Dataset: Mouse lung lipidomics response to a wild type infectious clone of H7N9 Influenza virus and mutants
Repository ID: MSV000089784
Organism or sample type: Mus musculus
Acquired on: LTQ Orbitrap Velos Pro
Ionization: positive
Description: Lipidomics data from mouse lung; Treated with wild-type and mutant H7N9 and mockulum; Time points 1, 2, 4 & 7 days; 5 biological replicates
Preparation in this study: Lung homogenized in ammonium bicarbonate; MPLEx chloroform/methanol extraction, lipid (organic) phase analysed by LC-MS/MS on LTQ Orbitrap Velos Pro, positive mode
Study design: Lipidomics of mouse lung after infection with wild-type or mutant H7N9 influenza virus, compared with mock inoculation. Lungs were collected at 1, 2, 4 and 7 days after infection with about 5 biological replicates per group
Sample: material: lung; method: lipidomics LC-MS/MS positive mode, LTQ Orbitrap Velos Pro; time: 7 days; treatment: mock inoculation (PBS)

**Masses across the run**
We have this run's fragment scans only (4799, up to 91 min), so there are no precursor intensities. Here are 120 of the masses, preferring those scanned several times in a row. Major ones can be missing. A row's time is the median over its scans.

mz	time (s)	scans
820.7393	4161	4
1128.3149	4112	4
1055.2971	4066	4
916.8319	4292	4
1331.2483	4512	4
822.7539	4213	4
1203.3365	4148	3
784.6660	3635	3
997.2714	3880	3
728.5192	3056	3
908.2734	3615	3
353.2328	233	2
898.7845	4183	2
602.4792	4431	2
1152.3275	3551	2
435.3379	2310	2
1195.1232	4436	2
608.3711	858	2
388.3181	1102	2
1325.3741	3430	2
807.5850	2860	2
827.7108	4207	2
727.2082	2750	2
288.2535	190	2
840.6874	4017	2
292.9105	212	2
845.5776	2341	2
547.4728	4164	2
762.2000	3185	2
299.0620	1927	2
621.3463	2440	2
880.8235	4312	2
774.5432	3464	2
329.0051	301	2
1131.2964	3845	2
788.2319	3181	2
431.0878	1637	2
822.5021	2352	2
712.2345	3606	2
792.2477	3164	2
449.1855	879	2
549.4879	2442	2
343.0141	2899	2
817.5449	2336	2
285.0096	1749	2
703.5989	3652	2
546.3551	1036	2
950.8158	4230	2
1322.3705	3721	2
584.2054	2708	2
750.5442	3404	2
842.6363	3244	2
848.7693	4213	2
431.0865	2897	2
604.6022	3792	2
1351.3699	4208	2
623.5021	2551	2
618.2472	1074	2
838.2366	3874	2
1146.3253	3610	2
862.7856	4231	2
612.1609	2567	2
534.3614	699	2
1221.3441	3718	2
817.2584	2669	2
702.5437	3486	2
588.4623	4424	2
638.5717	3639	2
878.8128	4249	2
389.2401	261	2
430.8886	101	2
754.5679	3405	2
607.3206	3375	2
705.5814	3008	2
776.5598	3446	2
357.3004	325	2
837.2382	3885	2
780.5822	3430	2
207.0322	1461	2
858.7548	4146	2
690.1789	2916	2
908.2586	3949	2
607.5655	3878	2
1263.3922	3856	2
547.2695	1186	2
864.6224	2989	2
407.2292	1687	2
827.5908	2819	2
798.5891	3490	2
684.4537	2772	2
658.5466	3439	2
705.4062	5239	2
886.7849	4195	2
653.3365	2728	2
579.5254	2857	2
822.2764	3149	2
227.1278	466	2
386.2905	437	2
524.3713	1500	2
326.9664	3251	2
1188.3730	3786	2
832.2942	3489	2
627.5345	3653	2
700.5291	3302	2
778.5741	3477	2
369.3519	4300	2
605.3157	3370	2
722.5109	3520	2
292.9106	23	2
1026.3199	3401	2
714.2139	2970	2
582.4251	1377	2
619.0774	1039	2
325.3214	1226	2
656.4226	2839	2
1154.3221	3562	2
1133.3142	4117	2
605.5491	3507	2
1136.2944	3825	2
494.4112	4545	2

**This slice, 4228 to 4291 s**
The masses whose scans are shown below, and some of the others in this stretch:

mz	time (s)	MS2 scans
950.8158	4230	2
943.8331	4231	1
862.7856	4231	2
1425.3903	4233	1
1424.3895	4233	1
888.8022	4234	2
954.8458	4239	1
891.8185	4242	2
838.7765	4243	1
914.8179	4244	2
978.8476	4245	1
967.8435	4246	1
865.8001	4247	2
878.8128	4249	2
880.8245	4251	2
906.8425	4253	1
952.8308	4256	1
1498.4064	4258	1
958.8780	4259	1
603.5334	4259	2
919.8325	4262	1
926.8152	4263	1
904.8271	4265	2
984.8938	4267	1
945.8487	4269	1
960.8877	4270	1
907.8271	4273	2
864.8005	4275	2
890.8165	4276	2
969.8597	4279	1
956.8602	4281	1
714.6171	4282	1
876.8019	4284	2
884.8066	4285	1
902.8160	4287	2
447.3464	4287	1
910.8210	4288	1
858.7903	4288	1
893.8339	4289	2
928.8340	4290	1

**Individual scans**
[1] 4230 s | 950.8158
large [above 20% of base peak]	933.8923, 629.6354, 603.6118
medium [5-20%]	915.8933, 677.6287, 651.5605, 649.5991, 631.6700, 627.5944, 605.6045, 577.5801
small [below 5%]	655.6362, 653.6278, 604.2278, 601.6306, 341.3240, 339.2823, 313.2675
Ion formula probably C59H109NNaO6+. Another ion of the same compound would help confirm this.

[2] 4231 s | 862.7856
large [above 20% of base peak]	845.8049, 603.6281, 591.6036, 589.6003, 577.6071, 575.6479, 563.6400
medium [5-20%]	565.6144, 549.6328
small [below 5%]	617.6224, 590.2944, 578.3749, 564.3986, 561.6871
Ion formula probably C54H104NO6+.

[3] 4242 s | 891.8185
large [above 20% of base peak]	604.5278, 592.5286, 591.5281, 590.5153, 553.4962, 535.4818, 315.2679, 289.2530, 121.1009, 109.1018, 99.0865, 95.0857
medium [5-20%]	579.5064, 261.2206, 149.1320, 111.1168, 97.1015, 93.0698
Ion formula probably C56H108NO6+. The selected precursor is its M+1 isotope peak.

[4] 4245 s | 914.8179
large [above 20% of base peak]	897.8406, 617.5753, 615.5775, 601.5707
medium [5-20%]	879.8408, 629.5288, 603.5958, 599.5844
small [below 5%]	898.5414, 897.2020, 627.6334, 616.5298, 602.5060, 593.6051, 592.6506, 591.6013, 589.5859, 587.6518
Composition C58H108NO6+; not identified further. A better scan would help confirm this.

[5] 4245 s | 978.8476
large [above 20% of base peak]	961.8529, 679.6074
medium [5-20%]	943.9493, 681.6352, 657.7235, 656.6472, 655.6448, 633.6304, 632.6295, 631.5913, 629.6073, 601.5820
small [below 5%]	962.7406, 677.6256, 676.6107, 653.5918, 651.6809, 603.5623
Ion formula probably C63H112NO6+.

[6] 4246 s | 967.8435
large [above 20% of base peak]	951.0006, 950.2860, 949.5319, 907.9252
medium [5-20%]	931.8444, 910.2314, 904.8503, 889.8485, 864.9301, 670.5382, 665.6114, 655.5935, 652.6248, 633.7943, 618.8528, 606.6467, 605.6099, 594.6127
Ion formula probably C61H111N2O6+. Another ion of the same compound would help confirm this.

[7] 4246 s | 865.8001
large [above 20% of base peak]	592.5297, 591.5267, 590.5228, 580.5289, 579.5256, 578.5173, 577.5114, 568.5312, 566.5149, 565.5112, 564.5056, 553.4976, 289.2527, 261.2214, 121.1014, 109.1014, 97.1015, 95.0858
Fragments with one fitting formula: 121.1014 C9H13+, 109.1014 C8H13+, 97.1015 C7H13+, 95.0858 C7H11+.

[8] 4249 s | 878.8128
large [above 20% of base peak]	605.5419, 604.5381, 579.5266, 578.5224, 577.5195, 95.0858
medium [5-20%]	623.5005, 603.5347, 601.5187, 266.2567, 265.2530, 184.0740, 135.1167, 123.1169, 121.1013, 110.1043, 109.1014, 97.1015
Composition C55H108NO6+; not identified further. A better scan would help confirm this.

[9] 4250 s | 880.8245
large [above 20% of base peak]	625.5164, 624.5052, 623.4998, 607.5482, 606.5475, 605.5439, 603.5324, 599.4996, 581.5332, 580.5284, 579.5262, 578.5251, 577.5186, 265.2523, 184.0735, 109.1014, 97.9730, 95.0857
Ion formula probably C55H108NO6+. The selected precursor is its M+2 isotope peak.

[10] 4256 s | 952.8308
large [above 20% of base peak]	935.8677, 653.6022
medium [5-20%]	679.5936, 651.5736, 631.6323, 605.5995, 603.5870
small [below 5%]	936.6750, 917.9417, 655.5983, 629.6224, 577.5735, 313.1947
Ion formula probably C61H110NO6+. Some main peaks are unassigned, so the spectrum may be mixed.

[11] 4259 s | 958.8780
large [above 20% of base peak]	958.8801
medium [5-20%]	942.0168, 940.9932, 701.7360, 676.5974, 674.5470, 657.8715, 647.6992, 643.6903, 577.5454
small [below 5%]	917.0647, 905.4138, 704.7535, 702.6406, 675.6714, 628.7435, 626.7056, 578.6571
Ion formula probably C61H116NO6+.

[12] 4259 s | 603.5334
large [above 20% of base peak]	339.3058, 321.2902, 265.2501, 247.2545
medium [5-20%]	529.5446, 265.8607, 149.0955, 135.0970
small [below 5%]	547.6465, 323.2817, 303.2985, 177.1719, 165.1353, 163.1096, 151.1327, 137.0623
Composition C39H71O4+; not identified further. A better scan would help confirm this.

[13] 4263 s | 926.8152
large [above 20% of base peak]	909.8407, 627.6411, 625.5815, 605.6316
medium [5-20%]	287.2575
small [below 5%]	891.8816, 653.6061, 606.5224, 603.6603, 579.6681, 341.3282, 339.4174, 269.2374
Ion formula probably C59H108NO6+. A better scan would help confirm this.

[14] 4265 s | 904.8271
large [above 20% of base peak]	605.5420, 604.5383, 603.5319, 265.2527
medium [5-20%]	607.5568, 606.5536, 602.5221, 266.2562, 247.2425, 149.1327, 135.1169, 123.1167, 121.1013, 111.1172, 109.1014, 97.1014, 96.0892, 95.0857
Ion formula probably C57H108NO6+. The selected precursor is its M+2 isotope peak.

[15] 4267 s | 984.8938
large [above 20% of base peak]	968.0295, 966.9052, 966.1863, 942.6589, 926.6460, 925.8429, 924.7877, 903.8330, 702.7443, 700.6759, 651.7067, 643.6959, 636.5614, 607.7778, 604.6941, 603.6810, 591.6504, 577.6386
Ion formula probably C63H118NO6+.

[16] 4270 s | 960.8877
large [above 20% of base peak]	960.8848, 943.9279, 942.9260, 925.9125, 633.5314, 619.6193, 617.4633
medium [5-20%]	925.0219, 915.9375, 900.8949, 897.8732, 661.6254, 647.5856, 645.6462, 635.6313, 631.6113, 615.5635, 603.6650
Ion formula probably C61H116NO6+. The selected precursor is its M+2 isotope peak.

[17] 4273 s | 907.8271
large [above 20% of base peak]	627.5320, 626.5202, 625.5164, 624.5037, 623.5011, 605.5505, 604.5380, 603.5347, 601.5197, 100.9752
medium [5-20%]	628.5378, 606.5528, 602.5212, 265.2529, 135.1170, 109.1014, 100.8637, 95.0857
Fragments with one fitting formula: 135.1170 C10H15+, 109.1014 C8H13+, 95.0857 C7H11+.

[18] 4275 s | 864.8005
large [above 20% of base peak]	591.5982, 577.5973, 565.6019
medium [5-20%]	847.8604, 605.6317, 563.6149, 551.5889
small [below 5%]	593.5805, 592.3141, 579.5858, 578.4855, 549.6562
Composition C54H106NO6+; not identified further. A better scan would help confirm this.

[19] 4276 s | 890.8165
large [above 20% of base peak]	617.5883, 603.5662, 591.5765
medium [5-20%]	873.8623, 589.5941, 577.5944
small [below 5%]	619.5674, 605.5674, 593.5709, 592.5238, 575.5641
Composition C56H108NO6+; not identified further. A better scan would help confirm this.

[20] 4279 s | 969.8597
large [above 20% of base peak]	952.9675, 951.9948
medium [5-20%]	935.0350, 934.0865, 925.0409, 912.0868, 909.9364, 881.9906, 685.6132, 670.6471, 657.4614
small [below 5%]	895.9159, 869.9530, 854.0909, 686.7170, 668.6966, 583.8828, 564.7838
Ion formula probably C61H113N2O6+. Another ion of the same compound would help confirm this. Some main peaks are unassigned, so the spectrum may be mixed.

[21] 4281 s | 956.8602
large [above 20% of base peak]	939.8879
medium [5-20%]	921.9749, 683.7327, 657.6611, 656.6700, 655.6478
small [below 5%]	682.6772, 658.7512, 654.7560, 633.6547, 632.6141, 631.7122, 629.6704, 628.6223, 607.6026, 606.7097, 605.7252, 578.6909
Ion formula probably C61H114NO6+. A better scan would help confirm this. Some main peaks are unassigned, so the spectrum may be mixed.

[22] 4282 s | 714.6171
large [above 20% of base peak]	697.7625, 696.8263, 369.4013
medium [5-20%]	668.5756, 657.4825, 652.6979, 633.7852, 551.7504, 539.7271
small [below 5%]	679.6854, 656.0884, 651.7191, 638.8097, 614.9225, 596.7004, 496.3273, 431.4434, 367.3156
Ion formula probably C49H80NO2+. A better scan would help confirm this. Some main peaks are unassigned, so the spectrum may be mixed.

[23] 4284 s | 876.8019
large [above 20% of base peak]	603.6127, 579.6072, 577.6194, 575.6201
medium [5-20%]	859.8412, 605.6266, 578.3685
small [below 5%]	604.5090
Composition C55H106NO6+; not identified further. A better scan would help confirm this.

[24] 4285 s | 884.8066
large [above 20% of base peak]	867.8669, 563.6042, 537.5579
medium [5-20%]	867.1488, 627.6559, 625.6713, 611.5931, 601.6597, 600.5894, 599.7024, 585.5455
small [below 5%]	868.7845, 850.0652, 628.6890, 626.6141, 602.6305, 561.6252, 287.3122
Ion formula probably C57H106NO5+. A better scan would help confirm this.

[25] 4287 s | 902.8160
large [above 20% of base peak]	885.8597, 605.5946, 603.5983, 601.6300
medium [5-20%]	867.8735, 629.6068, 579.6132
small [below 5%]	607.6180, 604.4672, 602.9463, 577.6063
Ion formula probably C57H108NO6+.
Fragment ions:
- 601.6300 = C42H81O+
- 629.6068 = C39H81O5+

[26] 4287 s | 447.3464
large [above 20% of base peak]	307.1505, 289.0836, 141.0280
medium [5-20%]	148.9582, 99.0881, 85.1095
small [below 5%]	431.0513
Ion formula probably C28H47O4+. A better scan would help confirm this. Some main peaks are unassigned, so the spectrum may be mixed.

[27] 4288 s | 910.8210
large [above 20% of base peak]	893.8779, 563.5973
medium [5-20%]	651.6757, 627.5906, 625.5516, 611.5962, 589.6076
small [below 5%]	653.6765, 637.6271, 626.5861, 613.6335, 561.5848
Ion formula probably C59H108NO5+. Another ion of the same compound would help confirm this.

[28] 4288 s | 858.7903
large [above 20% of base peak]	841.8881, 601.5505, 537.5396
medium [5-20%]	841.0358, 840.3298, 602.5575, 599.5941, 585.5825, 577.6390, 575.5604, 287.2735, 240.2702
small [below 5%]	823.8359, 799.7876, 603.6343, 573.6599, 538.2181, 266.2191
Ion formula probably C55H104NO5+.

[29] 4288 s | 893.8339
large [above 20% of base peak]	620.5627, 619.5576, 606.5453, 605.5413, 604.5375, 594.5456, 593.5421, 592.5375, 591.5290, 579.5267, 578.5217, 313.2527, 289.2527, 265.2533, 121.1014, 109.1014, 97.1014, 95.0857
Composition C56H110NO6+; not identified further. The selected precursor is its M+1 isotope peak.

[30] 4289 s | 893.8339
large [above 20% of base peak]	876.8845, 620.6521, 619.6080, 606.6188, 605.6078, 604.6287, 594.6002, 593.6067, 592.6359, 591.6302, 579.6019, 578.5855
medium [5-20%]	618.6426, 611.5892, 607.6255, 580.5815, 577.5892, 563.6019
Ion formula probably C56H110NO6+. The selected precursor is its M+1 isotope peak.

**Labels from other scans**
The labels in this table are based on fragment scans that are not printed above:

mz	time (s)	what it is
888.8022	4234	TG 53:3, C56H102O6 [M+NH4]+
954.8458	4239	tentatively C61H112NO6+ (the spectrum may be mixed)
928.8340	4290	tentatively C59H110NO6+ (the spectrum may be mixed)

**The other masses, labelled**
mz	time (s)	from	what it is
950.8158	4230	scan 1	tentatively C59H109NNaO6+
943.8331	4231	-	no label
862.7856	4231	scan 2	tentatively C54H104NO6+
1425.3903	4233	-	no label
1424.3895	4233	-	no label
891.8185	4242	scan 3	perhaps an isotope peak of C56H108NO6+
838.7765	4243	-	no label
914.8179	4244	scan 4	probably C58H108NO6+
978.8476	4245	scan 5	tentatively C63H112NO6+
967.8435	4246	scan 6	tentatively C61H111N2O6+
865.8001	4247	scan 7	no label
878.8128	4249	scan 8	probably C55H108NO6+
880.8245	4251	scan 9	perhaps an isotope peak of C55H108NO6+
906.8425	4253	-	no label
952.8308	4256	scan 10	tentatively C61H110NO6+ (the spectrum may be mixed)
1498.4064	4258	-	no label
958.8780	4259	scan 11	tentatively C61H116NO6+
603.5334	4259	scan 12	probably C39H71O4+
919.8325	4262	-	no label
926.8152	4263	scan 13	tentatively C59H108NO6+
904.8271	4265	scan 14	perhaps an isotope peak of C57H108NO6+
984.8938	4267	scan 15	tentatively C63H118NO6+
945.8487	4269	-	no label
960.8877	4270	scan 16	perhaps an isotope peak of C61H116NO6+
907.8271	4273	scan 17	no label
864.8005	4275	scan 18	probably C54H106NO6+
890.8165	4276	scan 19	probably C56H108NO6+
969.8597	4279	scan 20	tentatively C61H113N2O6+ (the spectrum may be mixed)
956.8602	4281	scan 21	tentatively C61H114NO6+ (the spectrum may be mixed)
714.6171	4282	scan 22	tentatively C49H80NO2+ (the spectrum may be mixed)
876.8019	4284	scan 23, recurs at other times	probably C55H106NO6+ (perhaps background, or a peak's tail)
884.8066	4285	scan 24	tentatively C57H106NO5+
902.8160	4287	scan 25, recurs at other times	tentatively C57H108NO6+ (perhaps background, or a peak's tail)
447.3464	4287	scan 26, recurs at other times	tentatively C28H47O4+ (the spectrum may be mixed) (perhaps background, or a peak's tail)
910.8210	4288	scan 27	tentatively C59H108NO5+
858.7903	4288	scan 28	tentatively C55H104NO5+
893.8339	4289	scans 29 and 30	perhaps an isotope peak of C56H110NO6+